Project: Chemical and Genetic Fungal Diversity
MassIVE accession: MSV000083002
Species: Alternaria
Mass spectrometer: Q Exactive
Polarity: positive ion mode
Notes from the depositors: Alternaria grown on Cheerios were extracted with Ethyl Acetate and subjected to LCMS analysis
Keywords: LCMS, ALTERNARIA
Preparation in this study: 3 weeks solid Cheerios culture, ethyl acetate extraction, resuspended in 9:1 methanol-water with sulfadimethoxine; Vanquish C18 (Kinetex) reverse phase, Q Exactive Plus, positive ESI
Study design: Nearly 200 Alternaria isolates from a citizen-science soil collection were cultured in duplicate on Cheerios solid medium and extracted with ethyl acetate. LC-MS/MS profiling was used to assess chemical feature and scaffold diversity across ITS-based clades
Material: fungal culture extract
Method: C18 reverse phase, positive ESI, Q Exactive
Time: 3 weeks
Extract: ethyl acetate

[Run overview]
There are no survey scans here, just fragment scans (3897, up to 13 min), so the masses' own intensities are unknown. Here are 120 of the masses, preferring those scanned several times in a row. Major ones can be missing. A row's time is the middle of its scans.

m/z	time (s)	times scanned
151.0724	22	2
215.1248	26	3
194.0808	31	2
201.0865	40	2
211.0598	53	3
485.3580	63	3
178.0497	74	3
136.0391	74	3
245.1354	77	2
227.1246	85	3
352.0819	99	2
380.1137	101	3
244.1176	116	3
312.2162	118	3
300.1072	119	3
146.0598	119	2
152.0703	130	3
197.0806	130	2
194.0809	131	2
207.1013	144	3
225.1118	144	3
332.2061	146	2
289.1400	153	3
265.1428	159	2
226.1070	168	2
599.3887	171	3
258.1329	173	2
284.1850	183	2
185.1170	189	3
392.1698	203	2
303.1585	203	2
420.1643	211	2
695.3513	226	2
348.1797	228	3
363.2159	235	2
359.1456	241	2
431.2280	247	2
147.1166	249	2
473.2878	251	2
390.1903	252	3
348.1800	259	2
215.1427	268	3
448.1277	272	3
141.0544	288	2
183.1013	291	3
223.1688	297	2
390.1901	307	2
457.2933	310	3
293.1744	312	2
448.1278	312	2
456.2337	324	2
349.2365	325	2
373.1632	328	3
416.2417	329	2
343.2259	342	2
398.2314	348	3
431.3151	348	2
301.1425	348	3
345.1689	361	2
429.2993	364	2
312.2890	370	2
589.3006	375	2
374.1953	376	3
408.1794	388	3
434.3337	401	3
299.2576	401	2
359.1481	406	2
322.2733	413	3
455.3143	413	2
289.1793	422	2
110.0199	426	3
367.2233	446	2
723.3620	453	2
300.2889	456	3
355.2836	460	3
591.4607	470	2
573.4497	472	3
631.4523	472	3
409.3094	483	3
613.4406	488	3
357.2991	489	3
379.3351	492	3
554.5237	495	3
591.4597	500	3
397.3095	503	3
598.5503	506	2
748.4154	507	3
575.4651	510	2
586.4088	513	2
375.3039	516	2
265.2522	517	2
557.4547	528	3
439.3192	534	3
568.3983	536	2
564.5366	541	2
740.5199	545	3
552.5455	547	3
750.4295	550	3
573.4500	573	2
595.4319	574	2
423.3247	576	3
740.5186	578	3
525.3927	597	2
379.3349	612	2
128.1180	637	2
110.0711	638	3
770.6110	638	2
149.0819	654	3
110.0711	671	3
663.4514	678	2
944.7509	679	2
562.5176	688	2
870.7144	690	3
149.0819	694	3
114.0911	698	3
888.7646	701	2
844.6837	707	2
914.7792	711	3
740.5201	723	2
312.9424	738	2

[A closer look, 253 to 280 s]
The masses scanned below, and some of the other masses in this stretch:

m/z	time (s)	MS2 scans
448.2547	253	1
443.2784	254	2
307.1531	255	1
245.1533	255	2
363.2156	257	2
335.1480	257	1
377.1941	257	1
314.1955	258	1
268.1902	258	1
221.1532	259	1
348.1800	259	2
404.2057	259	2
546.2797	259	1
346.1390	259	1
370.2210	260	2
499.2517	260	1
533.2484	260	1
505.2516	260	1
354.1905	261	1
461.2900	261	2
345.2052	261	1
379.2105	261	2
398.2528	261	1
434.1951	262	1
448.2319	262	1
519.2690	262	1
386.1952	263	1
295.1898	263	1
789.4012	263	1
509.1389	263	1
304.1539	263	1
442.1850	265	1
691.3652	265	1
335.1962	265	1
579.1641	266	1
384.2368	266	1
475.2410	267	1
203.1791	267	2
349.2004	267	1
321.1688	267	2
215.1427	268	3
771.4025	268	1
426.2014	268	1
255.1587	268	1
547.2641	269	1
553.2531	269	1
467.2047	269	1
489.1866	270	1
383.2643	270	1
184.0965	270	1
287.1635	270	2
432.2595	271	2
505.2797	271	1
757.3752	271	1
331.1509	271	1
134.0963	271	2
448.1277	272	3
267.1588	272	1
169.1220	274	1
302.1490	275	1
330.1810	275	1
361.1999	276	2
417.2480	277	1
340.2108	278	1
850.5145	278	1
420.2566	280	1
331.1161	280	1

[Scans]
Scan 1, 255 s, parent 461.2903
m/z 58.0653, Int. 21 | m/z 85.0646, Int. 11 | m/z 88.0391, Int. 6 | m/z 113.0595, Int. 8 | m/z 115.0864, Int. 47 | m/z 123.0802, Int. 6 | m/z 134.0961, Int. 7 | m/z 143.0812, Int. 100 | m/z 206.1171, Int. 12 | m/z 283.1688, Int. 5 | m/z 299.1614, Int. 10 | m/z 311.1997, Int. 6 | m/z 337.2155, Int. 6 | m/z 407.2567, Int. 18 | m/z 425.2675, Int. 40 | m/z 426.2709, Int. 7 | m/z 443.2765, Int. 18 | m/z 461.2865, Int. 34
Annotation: Composition C27H41O6+; not identified further. This scan alone may not settle the call. Some main peaks are unassigned, so the spectrum may be mixed.

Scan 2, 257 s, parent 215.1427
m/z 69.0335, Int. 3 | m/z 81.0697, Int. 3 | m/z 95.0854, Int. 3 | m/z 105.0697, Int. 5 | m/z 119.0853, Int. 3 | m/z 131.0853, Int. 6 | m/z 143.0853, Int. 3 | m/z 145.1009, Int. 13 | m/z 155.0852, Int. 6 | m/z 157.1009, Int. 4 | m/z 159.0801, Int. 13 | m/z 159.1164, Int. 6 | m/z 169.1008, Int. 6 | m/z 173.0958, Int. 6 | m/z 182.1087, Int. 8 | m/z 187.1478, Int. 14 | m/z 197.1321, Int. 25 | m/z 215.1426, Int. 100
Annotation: Composition C15H19O+; not identified further.
Peaks: 215.1426 C15H19O+ (precursor); 197.1321 C15H17+ (loss of H2O); 187.1478 C14H19+ (loss of CO); 182.1087 C14H14+•; 173.0958 C12H13O+ (loss of C3H6); 169.1008 C13H13+ (loss of C2H6O); 159.1164 C12H15+ (loss of C3H4O); 159.0801 C11H11O+ (loss of C4H8); 157.1009 C12H13+ (loss of C3H6O); 155.0852 C12H11+ (loss of C3H8O); 145.1009 C11H13+ (loss of C4H6O); 143.0853 C11H11+ (loss of C4H8O); 131.0853 C10H11+ (loss of C5H8O); 119.0853 C9H11+ (loss of C6H8O); 105.0697 C8H9+ (loss of C7H10O); 95.0854 C7H11+ (loss of C8H8O); 81.0697 C6H9+ (loss of C9H10O); 69.0335 C4H5O+ (loss of C11H14)

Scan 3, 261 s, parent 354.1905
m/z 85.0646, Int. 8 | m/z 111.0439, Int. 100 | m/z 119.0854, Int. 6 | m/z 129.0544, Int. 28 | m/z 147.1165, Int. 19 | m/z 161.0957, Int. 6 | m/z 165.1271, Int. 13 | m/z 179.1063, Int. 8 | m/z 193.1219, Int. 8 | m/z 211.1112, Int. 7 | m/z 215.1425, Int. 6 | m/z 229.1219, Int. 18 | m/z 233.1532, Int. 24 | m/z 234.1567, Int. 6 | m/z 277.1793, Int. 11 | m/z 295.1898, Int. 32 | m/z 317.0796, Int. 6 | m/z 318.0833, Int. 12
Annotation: Likely formula C18H24O6 ([M+NH4]+, ion C18H28NO6+).
Peaks: 295.1898 C17H27O4+ (loss of CHNO2); 277.1793 C17H25O3+ (loss of CH3NO3); 233.1532 C15H21O2+ (loss of C3H7NO4); 229.1219 C15H17O2+; 215.1425 C15H19O+ (loss of C3H9NO5); 211.1112 C15H15O+; 193.1219 C12H17O2+ (loss of C6H11NO4); 179.1063 C11H15O2+ (loss of C7H13NO4); 165.1271 C11H17O+ (loss of C7H11NO5); 161.0957 C11H13O+ (loss of C7H15NO5); 129.0544 C6H9O3+; 119.0854 C9H11+; 111.0439 C6H7O2+; 85.0646 C5H9O+

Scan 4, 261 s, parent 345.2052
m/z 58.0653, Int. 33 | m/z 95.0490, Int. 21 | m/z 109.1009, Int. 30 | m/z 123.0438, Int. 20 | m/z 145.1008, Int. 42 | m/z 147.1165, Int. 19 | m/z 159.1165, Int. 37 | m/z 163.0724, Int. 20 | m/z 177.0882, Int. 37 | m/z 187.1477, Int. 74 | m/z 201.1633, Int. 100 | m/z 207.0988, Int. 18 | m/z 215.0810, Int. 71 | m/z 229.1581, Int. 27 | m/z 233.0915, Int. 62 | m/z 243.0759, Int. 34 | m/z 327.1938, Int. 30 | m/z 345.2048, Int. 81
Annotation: Composition C21H29O4+; not identified further.
Peaks: 345.2048 C21H29O4+ (precursor); 327.1938 C21H27O3+ (loss of H2O); 229.1581 C16H21O+ (loss of C5H8O3); 201.1633 C15H21+ (loss of C6H8O4); 187.1477 C14H19+ (loss of C7H10O4); 159.1165 C12H15+ (loss of C9H14O4); 145.1008 C11H13+; 123.0438 C7H7O2+; 109.1009 C8H13+; 95.0490 C6H7O+

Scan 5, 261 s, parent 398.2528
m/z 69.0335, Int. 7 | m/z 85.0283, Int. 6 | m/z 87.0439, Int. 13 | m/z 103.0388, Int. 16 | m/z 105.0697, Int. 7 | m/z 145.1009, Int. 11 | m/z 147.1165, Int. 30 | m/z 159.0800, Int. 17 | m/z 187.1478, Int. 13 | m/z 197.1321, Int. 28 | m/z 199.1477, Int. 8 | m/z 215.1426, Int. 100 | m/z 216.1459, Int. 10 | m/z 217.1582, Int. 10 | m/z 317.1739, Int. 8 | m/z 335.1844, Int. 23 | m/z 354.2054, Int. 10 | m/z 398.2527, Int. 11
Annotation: Likely formula C21H32O6 ([M+NH4]+, ion C21H36NO6+).
Peaks: 398.2527 C21H36NO6+ (precursor); 335.1844 C19H27O5+; 317.1739 C19H25O4+; 217.1582 C15H21O+ (loss of C6H15NO5); 215.1426 C15H19O+; 199.1477 C15H19+; 197.1321 C15H17+; 187.1478 C14H19+; 159.0800 C11H11O+; 145.1009 C11H13+; 105.0697 C8H9+; 103.0388 C4H7O3+; 87.0439 C4H7O2+; 85.0283 C4H5O2+; 69.0335 C4H5O+

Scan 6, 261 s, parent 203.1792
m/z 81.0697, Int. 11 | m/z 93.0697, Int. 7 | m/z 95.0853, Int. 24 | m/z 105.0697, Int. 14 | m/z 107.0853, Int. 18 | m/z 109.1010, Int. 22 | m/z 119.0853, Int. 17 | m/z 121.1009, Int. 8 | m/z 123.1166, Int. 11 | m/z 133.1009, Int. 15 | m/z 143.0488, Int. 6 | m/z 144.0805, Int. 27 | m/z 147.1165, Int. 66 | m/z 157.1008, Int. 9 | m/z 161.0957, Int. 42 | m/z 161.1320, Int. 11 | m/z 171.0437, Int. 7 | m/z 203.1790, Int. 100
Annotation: Composition C15H23+; not identified further.
Peaks: 203.1790 C15H23+ (precursor); 161.1320 C12H17+ (loss of C3H6); 123.1166 C9H15+ (loss of C6H8); 119.0853 C9H11+ (loss of C6H12); 109.1010 C8H13+ (loss of C7H10); 107.0853 C8H11+ (loss of C7H12); 105.0697 C8H9+ (loss of C7H14); 95.0853 C7H11+ (loss of C8H12); 93.0697 C7H9+ (loss of C8H14); 81.0697 C6H9+ (loss of C9H14)

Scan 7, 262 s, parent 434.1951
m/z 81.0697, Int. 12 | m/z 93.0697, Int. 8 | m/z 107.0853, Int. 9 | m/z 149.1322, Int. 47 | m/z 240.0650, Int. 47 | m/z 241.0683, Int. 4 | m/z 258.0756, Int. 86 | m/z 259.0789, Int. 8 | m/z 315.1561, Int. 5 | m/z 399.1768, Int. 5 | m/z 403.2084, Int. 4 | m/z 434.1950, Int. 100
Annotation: Best ion formula, uncertain: C26H28NO5+.
Peaks: 434.1950 C26H28NO5+ (precursor); 258.0756 C14H12NO4+ (loss of C12H16O); 240.0650 C14H10NO3+ (loss of C12H18O2); 149.1322 C11H17+; 107.0853 C8H11+; 93.0697 C7H9+; 81.0697 C6H9+

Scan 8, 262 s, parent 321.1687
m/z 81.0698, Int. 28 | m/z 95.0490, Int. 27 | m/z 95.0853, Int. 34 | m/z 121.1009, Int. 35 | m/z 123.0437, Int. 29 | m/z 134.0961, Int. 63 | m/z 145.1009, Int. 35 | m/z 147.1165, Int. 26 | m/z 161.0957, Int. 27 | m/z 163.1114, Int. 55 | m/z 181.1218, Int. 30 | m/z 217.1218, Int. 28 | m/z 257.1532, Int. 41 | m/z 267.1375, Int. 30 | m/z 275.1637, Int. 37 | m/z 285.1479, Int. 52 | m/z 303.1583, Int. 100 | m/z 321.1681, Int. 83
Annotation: Likely formula C18H24O5 ([M+H]+, ion C18H25O5+).
Peaks: 321.1681 C18H25O5+ (precursor); 303.1583 C18H23O4+ (loss of H2O); 285.1479 C18H21O3+ (loss of 2 H2O); 275.1637 C17H23O3+ (loss of CH2O2); 267.1375 C18H19O2+ (loss of 3 H2O); 257.1532 C17H21O2+ (loss of CH2O2 + H2O); 217.1218 C14H17O2+ (loss of C4H8O3); 181.1218 C11H17O2+ (loss of C7H8O3); 163.1114 C11H15O+ (loss of C7H10O4); 161.0957 C11H13O+ (loss of C7H12O4); 145.1009 C11H13+ (loss of C7H12O5); 123.0437 C7H7O2+ (loss of C11H18O3); 95.0853 C7H11+; 95.0490 C6H7O+; 81.0698 C6H9+

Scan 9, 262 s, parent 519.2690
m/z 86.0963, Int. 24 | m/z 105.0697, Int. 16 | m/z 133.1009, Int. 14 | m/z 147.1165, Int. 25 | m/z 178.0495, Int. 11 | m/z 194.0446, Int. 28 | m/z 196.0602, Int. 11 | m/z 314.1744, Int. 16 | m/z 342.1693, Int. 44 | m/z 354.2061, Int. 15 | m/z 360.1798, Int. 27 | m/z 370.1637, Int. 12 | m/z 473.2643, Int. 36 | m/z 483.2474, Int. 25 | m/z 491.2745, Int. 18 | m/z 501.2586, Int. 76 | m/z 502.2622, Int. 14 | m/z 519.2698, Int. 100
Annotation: Best ion formula, uncertain: C27H39N2O8+.
Peaks: 519.2698 C27H39N2O8+ (precursor); 501.2586 C27H37N2O7+ (loss of H2O); 491.2745 C26H39N2O7+ (loss of CO); 483.2474 C27H35N2O6+ (loss of 2 H2O); 473.2643 C26H37N2O6+ (loss of CH2O2); 370.1637 C21H24NO5+ (loss of C6H15NO3); 360.1798 C20H26NO5+ (loss of C7H13NO3); 354.2061 C22H28NO3+ (loss of C5H11NO5); 342.1693 C20H24NO4+ (loss of C7H15NO4); 314.1744 C19H24NO3+; 196.0602 C9H10NO4+; 194.0446 C9H8NO4+; 178.0495 C9H8NO3+; 105.0697 C8H9+; 86.0963 C5H12N+

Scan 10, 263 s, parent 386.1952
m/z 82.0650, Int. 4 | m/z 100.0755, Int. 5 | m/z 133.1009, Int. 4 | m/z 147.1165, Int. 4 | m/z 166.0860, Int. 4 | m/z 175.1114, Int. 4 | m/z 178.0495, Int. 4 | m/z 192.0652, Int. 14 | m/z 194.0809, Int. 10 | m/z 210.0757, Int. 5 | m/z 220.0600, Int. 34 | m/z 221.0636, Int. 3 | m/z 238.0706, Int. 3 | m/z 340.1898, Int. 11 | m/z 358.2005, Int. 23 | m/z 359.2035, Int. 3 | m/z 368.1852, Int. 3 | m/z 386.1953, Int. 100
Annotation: Composition C22H28NO5+; not identified further.
Peaks: 386.1953 C22H28NO5+ (precursor); 368.1852 C22H26NO4+ (loss of H2O); 358.2005 C21H28NO4+ (loss of CO); 340.1898 C21H26NO3+ (loss of CH2O2); 238.0706 C11H12NO5+ (loss of C11H16); 220.0600 C11H10NO4+ (loss of C11H18O); 210.0757 C10H12NO4+ (loss of C12H16O); 194.0809 C10H12NO3+ (loss of C12H16O2); 192.0652 C10H10NO3+ (loss of C12H18O2); 178.0495 C9H8NO3+; 175.1114 C12H15O+; 166.0860 C9H12NO2+; 100.0755 C5H10NO+; 82.0650 C5H8N+

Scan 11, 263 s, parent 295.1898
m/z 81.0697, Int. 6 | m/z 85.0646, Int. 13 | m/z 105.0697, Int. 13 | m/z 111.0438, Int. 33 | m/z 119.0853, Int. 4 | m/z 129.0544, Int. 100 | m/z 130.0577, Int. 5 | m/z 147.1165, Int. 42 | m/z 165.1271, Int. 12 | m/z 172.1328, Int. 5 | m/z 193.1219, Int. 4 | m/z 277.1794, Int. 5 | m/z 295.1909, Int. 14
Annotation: Composition C17H27O4+; not identified further.
Peaks: 295.1909 C17H27O4+ (precursor); 277.1794 C17H25O3+ (loss of H2O); 193.1219 C12H17O2+ (loss of C5H10O2); 165.1271 C11H17O+ (loss of C6H10O3); 129.0544 C6H9O3+ (loss of C11H18O); 119.0853 C9H11+ (loss of C8H16O4); 111.0438 C6H7O2+ (loss of C11H20O2); 105.0697 C8H9+ (loss of C9H18O4); 85.0646 C5H9O+; 81.0697 C6H9+

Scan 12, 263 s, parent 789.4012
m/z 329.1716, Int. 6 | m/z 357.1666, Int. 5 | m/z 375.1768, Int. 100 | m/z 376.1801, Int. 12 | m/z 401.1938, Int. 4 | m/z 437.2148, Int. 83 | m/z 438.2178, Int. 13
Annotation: Best ion formula, uncertain: C40H62NaO14+.
Peaks: 375.1768 C19H28NaO6+; 357.1666 C19H26NaO5+; 329.1716 C18H26NaO4+

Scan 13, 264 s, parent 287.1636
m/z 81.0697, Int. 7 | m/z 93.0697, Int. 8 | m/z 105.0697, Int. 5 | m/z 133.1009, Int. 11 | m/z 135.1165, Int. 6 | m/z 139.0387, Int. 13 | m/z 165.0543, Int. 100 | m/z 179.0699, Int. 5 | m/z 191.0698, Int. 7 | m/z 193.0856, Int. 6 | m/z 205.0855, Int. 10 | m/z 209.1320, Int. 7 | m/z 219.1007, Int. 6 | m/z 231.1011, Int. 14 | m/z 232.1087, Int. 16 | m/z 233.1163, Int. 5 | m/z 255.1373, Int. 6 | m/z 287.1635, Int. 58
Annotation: Composition C18H23O3+; not identified further.
Peaks: 287.1635 C18H23O3+ (precursor); 255.1373 C17H19O2+ (loss of CH4O); 233.1163 C14H17O3+ (loss of C4H6); 232.1087 C14H16O3+•; 231.1011 C14H15O3+ (loss of C4H8); 219.1007 C13H15O3+ (loss of C5H8); 209.1320 C16H17+ (loss of C2H6O3); 205.0855 C12H13O3+ (loss of C6H10); 193.0856 C11H13O3+ (loss of C7H10); 191.0698 C11H11O3+ (loss of C7H12); 179.0699 C10H11O3+ (loss of C8H12); 165.0543 C9H9O3+ (loss of C9H14); 139.0387 C7H7O3+ (loss of C11H16); 135.1165 C10H15+ (loss of C8H8O3); 105.0697 C8H9+ (loss of C10H14O3); 93.0697 C7H9+ (loss of C11H14O3); 81.0697 C6H9+

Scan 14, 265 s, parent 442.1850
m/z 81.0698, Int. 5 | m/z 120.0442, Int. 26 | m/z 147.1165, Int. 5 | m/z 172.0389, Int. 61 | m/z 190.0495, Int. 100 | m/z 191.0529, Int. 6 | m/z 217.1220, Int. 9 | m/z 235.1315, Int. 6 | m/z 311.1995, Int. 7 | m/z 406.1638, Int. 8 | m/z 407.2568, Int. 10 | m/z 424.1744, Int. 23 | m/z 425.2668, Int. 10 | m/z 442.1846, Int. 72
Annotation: Likely formula C24H27NO7 ([M+H]+, ion C24H28NO7+).
Peaks: 442.1846 C24H28NO7+ (precursor); 424.1744 C24H26NO6+ (loss of H2O); 406.1638 C24H24NO5+ (loss of 2 H2O); 311.1995 C21H27O2+ (loss of C3HNO5); 235.1315 C14H19O3+; 217.1220 C14H17O2+; 190.0495 C10H8NO3+; 172.0389 C10H6NO2+; 120.0442 C7H6NO+; 81.0698 C6H9+

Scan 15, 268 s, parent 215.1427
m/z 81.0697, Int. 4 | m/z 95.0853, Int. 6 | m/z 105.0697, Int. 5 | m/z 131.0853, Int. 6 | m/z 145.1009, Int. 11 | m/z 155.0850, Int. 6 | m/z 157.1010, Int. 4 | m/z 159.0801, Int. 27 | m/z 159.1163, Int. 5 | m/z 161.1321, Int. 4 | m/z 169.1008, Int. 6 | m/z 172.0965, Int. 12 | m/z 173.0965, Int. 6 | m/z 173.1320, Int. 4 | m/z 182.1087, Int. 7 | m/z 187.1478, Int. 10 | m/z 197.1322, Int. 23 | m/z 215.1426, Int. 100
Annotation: Composition C15H19O+; not identified further.
Peaks: 215.1426 C15H19O+ (precursor); 197.1322 C15H17+ (loss of H2O); 187.1478 C14H19+ (loss of CO); 182.1087 C14H14+•; 173.1320 C13H17+ (loss of C2H2O); 173.0965 C12H13O+ (loss of C3H6); 169.1008 C13H13+ (loss of C2H6O); 161.1321 C12H17+ (loss of C3H2O); 159.1163 C12H15+ (loss of C3H4O); 159.0801 C11H11O+ (loss of C4H8); 157.1010 C12H13+ (loss of C3H6O); 155.0850 C12H11+ (loss of C3H8O); 145.1009 C11H13+ (loss of C4H6O); 131.0853 C10H11+ (loss of C5H8O); 105.0697 C8H9+ (loss of C7H10O); 95.0853 C7H11+ (loss of C8H8O); 81.0697 C6H9+ (loss of C9H10O)

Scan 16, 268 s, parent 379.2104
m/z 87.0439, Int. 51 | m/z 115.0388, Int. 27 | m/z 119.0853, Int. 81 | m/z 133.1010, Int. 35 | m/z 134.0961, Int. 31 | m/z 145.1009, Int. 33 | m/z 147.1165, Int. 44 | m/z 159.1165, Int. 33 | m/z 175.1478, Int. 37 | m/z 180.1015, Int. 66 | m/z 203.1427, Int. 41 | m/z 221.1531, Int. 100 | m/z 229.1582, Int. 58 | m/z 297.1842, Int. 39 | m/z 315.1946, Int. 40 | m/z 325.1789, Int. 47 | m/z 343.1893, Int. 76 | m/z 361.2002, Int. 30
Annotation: Composition C21H31O6+; not identified further.
Peaks: 361.2002 C21H29O5+ (loss of H2O); 343.1893 C21H27O4+ (loss of 2 H2O); 325.1789 C21H25O3+ (loss of 3 H2O); 315.1946 C20H27O3+ (loss of CH2O2 + H2O); 297.1842 C20H25O2+; 229.1582 C16H21O+ (loss of C5H10O5); 221.1531 C14H21O2+ (loss of C7H10O4); 203.1427 C14H19O+ (loss of C7H12O5); 175.1478 C13H19+; 159.1165 C12H15+; 145.1009 C11H13+; 119.0853 C9H11+; 115.0388 C5H7O3+; 87.0439 C4H7O2+

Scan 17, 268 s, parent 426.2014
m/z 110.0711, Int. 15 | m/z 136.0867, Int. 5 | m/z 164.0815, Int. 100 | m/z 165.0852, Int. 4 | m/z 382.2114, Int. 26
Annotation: Best formula C23H27N3O5 as [M+H]+; not identified further.
Peaks: 382.2114 C22H28N3O3+ (loss of CO2); 164.0815 C8H10N3O+; 136.0867 C7H10N3+; 110.0711 C5H8N3+

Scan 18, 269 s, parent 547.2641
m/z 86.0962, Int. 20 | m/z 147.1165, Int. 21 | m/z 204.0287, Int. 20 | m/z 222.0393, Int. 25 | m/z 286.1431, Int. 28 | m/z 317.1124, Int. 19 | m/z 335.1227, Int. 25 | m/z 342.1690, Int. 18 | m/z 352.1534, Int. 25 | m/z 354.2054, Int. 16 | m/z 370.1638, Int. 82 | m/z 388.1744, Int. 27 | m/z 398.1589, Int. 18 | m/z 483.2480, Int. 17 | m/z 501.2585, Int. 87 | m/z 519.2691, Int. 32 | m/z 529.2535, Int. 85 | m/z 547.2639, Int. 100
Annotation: Best ion formula, uncertain: C28H39N2O9+.
Peaks: 547.2639 C28H39N2O9+ (precursor); 529.2535 C28H37N2O8+ (loss of H2O); 519.2691 C27H39N2O8+ (loss of CO); 501.2585 C27H37N2O7+ (loss of CH2O2); 483.2480 C27H35N2O6+ (loss of CH2O2 + H2O); 398.1589 C22H24NO6+ (loss of C6H15NO3); 388.1744 C21H26NO6+ (loss of C7H13NO3); 370.1638 C21H24NO5+ (loss of C7H15NO4); 354.2054 C22H28NO3+ (loss of C6H11NO6); 352.1534 C21H22NO4+ (loss of C7H17NO5); 342.1690 C20H24NO4+; 335.1227 C16H19N2O6+; 317.1124 C16H17N2O5+; 286.1431 C17H20NO3+; 222.0393 C10H8NO5+; 204.0287 C10H6NO4+; 86.0962 C5H12N+

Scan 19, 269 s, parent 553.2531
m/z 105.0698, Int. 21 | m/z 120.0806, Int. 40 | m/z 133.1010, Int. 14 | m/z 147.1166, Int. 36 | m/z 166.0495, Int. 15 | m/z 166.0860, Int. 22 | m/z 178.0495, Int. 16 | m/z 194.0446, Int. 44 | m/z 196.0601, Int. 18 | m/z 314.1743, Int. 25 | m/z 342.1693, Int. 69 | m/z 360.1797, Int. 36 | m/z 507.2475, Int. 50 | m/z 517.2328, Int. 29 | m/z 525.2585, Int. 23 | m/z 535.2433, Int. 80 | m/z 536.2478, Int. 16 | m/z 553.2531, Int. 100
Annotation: Likely formula C30H36N2O8 ([M+H]+, ion C30H37N2O8+).
Peaks: 553.2531 C30H37N2O8+ (precursor); 535.2433 C30H35N2O7+ (loss of H2O); 525.2585 C29H37N2O7+ (loss of CO); 517.2328 C30H33N2O6+ (loss of 2 H2O); 507.2475 C29H35N2O6+ (loss of CH2O2); 360.1797 C20H26NO5+ (loss of C10H11NO3); 342.1693 C20H24NO4+; 314.1743 C19H24NO3+; 196.0601 C9H10NO4+; 194.0446 C9H8NO4+; 178.0495 C9H8NO3+; 166.0860 C9H12NO2+; 166.0495 C8H8NO3+; 120.0806 C8H10N+; 105.0698 C8H9+

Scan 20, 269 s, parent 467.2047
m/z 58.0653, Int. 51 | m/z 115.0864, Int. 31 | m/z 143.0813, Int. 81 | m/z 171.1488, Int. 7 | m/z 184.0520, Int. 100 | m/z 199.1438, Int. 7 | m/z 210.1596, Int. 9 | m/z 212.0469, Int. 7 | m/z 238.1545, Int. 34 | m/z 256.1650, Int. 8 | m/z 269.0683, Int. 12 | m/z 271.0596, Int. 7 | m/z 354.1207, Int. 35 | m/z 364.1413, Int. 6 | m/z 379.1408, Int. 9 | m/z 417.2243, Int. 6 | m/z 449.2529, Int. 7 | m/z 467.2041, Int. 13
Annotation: Likely formula C22H31ClN4O5 ([M+H]+, ion C22H32ClN4O5+). Likely class: Carboxylic acids and derivatives.
Peaks: 467.2041 C22H32ClN4O5+ (precursor); 379.1408 C19H24ClN2O4+ (loss of C3H8N2O); 364.1413 C18H23ClN3O3+ (loss of C4H9NO2); 354.1207 C16H21ClN3O4+ (loss of C6H11NO); 271.0596 C10H12ClN4O3+ (loss of C12H20O2); 269.0683 C12H14ClN2O3+ (loss of C10H18N2O2); 256.1650 C12H22N3O3+; 238.1545 C12H20N3O2+; 212.0469 C10H11ClNO2+; 210.1596 C11H20N3O+; 199.1438 C10H19N2O2+; 184.0520 C9H11ClNO+; 171.1488 C9H19N2O+; 143.0813 C6H11N2O2+; 115.0864 C5H11N2O+; 58.0653 C3H8N+

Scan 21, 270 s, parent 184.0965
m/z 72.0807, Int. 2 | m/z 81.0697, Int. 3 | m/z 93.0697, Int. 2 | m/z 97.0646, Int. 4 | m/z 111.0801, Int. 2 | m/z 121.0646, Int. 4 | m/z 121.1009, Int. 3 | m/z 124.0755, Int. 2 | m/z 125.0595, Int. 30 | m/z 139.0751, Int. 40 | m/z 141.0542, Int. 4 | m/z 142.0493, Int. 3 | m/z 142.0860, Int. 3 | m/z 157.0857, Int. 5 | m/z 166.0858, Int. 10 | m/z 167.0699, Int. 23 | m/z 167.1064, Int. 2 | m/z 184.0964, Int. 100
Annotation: Likely formula C9H13NO3 ([M+H]+, ion C9H14NO3+).
Possible structures for C9H13NO3 [M+H]+ (probability): 3-Aipta, CC(=O)C1=C(O)C(C(C)C)NC1=O 15%; other 85%
Peaks: 184.0964 C9H14NO3+ (precursor); 167.0699 C9H11O3+ (loss of NH3); 166.0858 C9H12NO2+ (loss of H2O); 157.0857 C8H13O3+ (loss of HCN); 142.0860 C7H12NO2+ (loss of C2H2O); 142.0493 C6H8NO3+ (loss of C3H6); 141.0542 C7H9O3+ (loss of C2H5N); 139.0751 C8H11O2+ (loss of CH3NO); 125.0595 C7H9O2+ (loss of C2H5NO); 124.0755 C7H10NO+ (loss of C2H4O2); 121.0646 C8H9O+ (loss of CH5NO2); 111.0801 C7H11O+ (loss of C2H3NO2); 97.0646 C6H9O+ (loss of C3H5NO2); 93.0697 C7H9+ (loss of C2H5NO3); 81.0697 C6H9+ (loss of C3H5NO3); 72.0807 C4H10N+ (loss of C5H4O3)

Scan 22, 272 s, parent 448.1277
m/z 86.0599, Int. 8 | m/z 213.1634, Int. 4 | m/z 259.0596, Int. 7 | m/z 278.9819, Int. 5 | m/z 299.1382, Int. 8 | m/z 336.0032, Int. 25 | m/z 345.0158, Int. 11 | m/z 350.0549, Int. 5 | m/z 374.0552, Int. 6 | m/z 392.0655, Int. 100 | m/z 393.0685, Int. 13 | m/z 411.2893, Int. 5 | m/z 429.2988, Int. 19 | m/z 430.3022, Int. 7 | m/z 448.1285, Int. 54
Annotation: Reads as metal adduct ion.

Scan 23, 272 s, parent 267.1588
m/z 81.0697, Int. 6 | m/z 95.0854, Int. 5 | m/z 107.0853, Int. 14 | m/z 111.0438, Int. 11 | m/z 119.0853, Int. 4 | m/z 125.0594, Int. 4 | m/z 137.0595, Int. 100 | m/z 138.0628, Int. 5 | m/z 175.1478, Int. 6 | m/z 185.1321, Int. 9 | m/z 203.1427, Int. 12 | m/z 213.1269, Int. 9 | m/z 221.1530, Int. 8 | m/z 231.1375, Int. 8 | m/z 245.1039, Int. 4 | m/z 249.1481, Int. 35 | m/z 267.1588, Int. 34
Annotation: Composition C15H23O4+; not identified further.
Peaks: 267.1588 C15H23O4+ (precursor); 249.1481 C15H21O3+ (loss of H2O); 231.1375 C15H19O2+ (loss of 2 H2O); 221.1530 C14H21O2+ (loss of CH2O2); 213.1269 C15H17O+ (loss of 3 H2O); 203.1427 C14H19O+ (loss of CH2O2 + H2O); 185.1321 C14H17+; 175.1478 C13H19+ (loss of C2H4O4); 137.0595 C8H9O2+ (loss of C7H14O2); 125.0594 C7H9O2+ (loss of C8H14O2); 119.0853 C9H11+ (loss of C6H12O4); 111.0438 C6H7O2+ (loss of C9H16O2); 107.0853 C8H11+ (loss of C7H12O4); 95.0854 C7H11+ (loss of C8H12O4); 81.0697 C6H9+ (loss of C9H14O4)

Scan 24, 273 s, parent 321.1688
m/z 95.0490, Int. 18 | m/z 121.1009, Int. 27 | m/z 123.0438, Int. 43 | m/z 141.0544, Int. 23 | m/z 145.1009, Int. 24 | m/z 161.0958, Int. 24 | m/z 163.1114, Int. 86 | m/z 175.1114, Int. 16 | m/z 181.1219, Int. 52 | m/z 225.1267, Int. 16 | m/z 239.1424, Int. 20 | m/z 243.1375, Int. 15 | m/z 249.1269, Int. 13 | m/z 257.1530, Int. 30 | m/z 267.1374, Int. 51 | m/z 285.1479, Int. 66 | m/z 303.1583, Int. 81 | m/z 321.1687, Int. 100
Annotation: Likely formula C18H24O5 ([M+H]+, ion C18H25O5+).
Possible structures for C18H24O5 [M+H]+ (probability): CC12CCC3C(CCC4(O)C(O)C(=O)C=CC34O)C1CCC2=O 4%; Tricycloalternarene L, CC(CCC(=O)O)C1=CCC2(C)OC3=C(CC12)C(=O)CCC3O 3%; Tricycloalternarene a, CC(CCC(=O)O)C1=CCC2(C)OC3=C(CC12)C(=O)C(O)CC3 3%; other 90%
Peaks: 321.1687 C18H25O5+ (precursor); 303.1583 C18H23O4+ (loss of H2O); 285.1479 C18H21O3+ (loss of 2 H2O); 267.1374 C18H19O2+ (loss of 3 H2O); 257.1530 C17H21O2+ (loss of CH2O2 + H2O); 249.1269 C18H17O+; 243.1375 C16H19O2+ (loss of C2H6O3); 239.1424 C17H19O+; 225.1267 C16H17O+; 181.1219 C11H17O2+ (loss of C7H8O3); 175.1114 C12H15O+ (loss of C6H10O4); 163.1114 C11H15O+ (loss of C7H10O4); 161.0958 C11H13O+ (loss of C7H12O4); 145.1009 C11H13+ (loss of C7H12O5); 141.0544 C7H9O3+ (loss of C11H16O2); 123.0438 C7H7O2+ (loss of C11H18O3); 95.0490 C6H7O+

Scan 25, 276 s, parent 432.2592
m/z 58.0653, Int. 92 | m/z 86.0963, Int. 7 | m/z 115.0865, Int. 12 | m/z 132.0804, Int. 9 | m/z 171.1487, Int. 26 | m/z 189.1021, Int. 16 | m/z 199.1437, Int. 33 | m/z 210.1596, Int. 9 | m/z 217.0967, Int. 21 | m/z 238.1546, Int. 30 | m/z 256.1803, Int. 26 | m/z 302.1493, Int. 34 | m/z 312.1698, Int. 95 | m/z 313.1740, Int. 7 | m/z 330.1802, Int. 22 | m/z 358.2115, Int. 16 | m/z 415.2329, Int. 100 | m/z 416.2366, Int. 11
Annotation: Tentatively Tentoxin, CC(C)CC1NC(=O)C(C)N(C)C(=O)CNC(=O)C(=Cc2ccccc2)N(C)C1=O or a related isomer (C22H30N4O4, [M+NH4]+). Likely class: Carboxylic acids and derivatives.
Peaks: 415.2329 C22H31N4O4+ (loss of NH3); 358.2115 C20H28N3O3+ (loss of C2H6N2O); 330.1802 C18H24N3O3+ (loss of C4H10N2O); 312.1698 C18H22N3O2+ (loss of C4H12N2O2); 302.1493 C16H20N3O3+ (loss of C6H14N2O); 256.1803 C16H22N3+ (loss of C6H12N2O4); 238.1546 C12H20N3O2+ (loss of C10H14N2O2); 217.0967 C12H13N2O2+; 210.1596 C11H20N3O+; 199.1437 C10H19N2O2+; 189.1021 C11H13N2O+; 171.1487 C9H19N2O+; 132.0804 C9H10N+; 115.0865 C5H11N2O+; 86.0963 C5H12N+; 58.0653 C3H8N+

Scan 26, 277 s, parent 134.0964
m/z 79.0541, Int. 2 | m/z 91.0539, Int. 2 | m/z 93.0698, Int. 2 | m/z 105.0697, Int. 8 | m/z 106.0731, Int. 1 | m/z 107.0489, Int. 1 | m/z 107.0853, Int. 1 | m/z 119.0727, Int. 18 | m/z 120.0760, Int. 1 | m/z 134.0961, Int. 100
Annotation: Composition C9H12N+; not identified further. May be an in-source fragment.
Peaks: 134.0961 C9H12N+ (precursor); 119.0727 C8H9N+•; 107.0853 C8H11+ (loss of HCN); 105.0697 C8H9+ (loss of CH3N); 93.0698 C7H9+ (loss of C2H3N); 91.0539 C7H7+ (loss of C2H5N); 79.0541 C6H7+ (loss of C3H5N)

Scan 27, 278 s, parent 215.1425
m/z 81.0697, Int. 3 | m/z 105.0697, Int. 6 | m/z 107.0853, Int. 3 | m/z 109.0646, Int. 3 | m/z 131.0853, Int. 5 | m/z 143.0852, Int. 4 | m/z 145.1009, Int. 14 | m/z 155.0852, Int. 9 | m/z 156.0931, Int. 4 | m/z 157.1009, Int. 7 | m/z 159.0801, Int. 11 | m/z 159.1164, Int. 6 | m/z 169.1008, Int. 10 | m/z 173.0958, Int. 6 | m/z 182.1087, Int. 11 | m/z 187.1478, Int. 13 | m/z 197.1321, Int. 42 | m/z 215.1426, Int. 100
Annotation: Composition C15H19O+; not identified further.
Peaks: 215.1426 C15H19O+ (precursor); 197.1321 C15H17+ (loss of H2O); 187.1478 C14H19+ (loss of CO); 182.1087 C14H14+•; 173.0958 C12H13O+ (loss of C3H6); 169.1008 C13H13+ (loss of C2H6O); 159.1164 C12H15+ (loss of C3H4O); 159.0801 C11H11O+ (loss of C4H8); 157.1009 C12H13+ (loss of C3H6O); 155.0852 C12H11+ (loss of C3H8O); 145.1009 C11H13+ (loss of C4H6O); 143.0852 C11H11+ (loss of C4H8O); 131.0853 C10H11+ (loss of C5H8O); 109.0646 C7H9O+ (loss of C8H10); 107.0853 C8H11+ (loss of C7H8O); 105.0697 C8H9+ (loss of C7H10O); 81.0697 C6H9+ (loss of C9H10O)

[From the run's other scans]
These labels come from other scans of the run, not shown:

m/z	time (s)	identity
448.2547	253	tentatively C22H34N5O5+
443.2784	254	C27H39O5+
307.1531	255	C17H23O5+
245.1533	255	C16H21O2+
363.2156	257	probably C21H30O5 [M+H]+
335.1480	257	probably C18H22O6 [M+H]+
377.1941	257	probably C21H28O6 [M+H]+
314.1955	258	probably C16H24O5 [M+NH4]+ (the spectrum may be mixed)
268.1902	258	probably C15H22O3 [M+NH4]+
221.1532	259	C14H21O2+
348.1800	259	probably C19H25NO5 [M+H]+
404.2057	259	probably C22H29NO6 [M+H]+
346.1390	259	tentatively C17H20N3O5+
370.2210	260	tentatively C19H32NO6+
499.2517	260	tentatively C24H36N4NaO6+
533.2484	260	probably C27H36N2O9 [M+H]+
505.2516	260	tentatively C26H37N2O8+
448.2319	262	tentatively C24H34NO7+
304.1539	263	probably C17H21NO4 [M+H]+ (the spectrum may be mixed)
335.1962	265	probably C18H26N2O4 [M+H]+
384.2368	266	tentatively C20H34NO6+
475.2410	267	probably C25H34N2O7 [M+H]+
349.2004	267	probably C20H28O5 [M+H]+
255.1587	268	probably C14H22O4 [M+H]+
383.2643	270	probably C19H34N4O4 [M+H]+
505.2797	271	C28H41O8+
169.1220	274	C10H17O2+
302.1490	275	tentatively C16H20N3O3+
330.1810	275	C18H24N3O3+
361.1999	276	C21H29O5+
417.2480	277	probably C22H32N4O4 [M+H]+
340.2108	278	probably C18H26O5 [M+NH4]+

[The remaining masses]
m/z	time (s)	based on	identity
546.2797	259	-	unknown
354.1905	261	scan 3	probably C18H24O6 [M+NH4]+
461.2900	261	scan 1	probably C27H41O6+ (the spectrum may be mixed)
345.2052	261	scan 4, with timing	probably [M+H-H2O]+ of the molecule that gives 363.2156 (C21H30O5)
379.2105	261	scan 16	C21H31O6+
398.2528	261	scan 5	probably C21H32O6 [M+NH4]+
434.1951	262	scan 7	tentatively C26H28NO5+
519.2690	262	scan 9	tentatively C27H39N2O8+
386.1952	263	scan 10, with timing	probably [M+H-H2O]+ of the molecule that gives 404.2057 (C22H29NO6)
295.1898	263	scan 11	C17H27O4+
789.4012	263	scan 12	tentatively C40H62NaO14+
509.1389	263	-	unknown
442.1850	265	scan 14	probably C24H27NO7 [M+H]+
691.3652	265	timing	probably [2M+Na]+ of the molecule that gives 335.1962 (C18H26N2O4)
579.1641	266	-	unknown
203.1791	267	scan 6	C15H23+
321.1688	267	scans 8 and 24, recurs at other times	probably C18H24O5 [M+H]+ (perhaps background, or a peak's tail)
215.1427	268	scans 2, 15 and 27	C15H19O+
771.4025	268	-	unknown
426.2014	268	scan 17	probably C23H27N3O5 [M+H]+
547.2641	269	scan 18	tentatively C28H39N2O9+
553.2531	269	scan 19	probably C30H36N2O8 [M+H]+
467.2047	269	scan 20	probably C22H31ClN4O5 [M+H]+
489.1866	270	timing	probably [M+Na]+ of the molecule that gives 467.2047 (C22H31ClN4O5)
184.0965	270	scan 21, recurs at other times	probably C9H13NO3 [M+H]+ (perhaps background, or a peak's tail)
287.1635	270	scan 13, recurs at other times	C18H23O3+ (perhaps background, or a peak's tail)
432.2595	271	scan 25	tentatively Tentoxin or an isomer, C22H30N4O4 [M+NH4]+
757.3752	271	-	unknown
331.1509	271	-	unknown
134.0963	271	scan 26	C9H12N+
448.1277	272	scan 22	probably a metal adduct ion
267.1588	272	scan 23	C15H23O4+
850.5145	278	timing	probably [2M+NH4]+ of the molecule that gives 417.2480 (C22H32N4O4)
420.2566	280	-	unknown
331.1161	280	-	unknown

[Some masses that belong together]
- At 257 s, 2 masses probably come from one molecule, C21H30O5: 363.2156 [M+H]+ and 345.2052 [M+H-H2O]+.
- At 259 s, 2 masses probably come from one molecule, C22H29NO6: 404.2057 [M+H]+ and 386.1952 [M+H-H2O]+.
- At 265 s, 2 masses probably come from one molecule, C18H26N2O4: 335.1962 [M+H]+ and 691.3652 [2M+Na]+.
- At 269 s, 2 masses probably come from one molecule, C22H31ClN4O5: 467.2047 [M+H]+ and 489.1866 [M+Na]+.
- At 277 s, 2 masses probably come from one molecule, C22H32N4O4: 417.2480 [M+H]+ and 850.5145 [2M+NH4]+.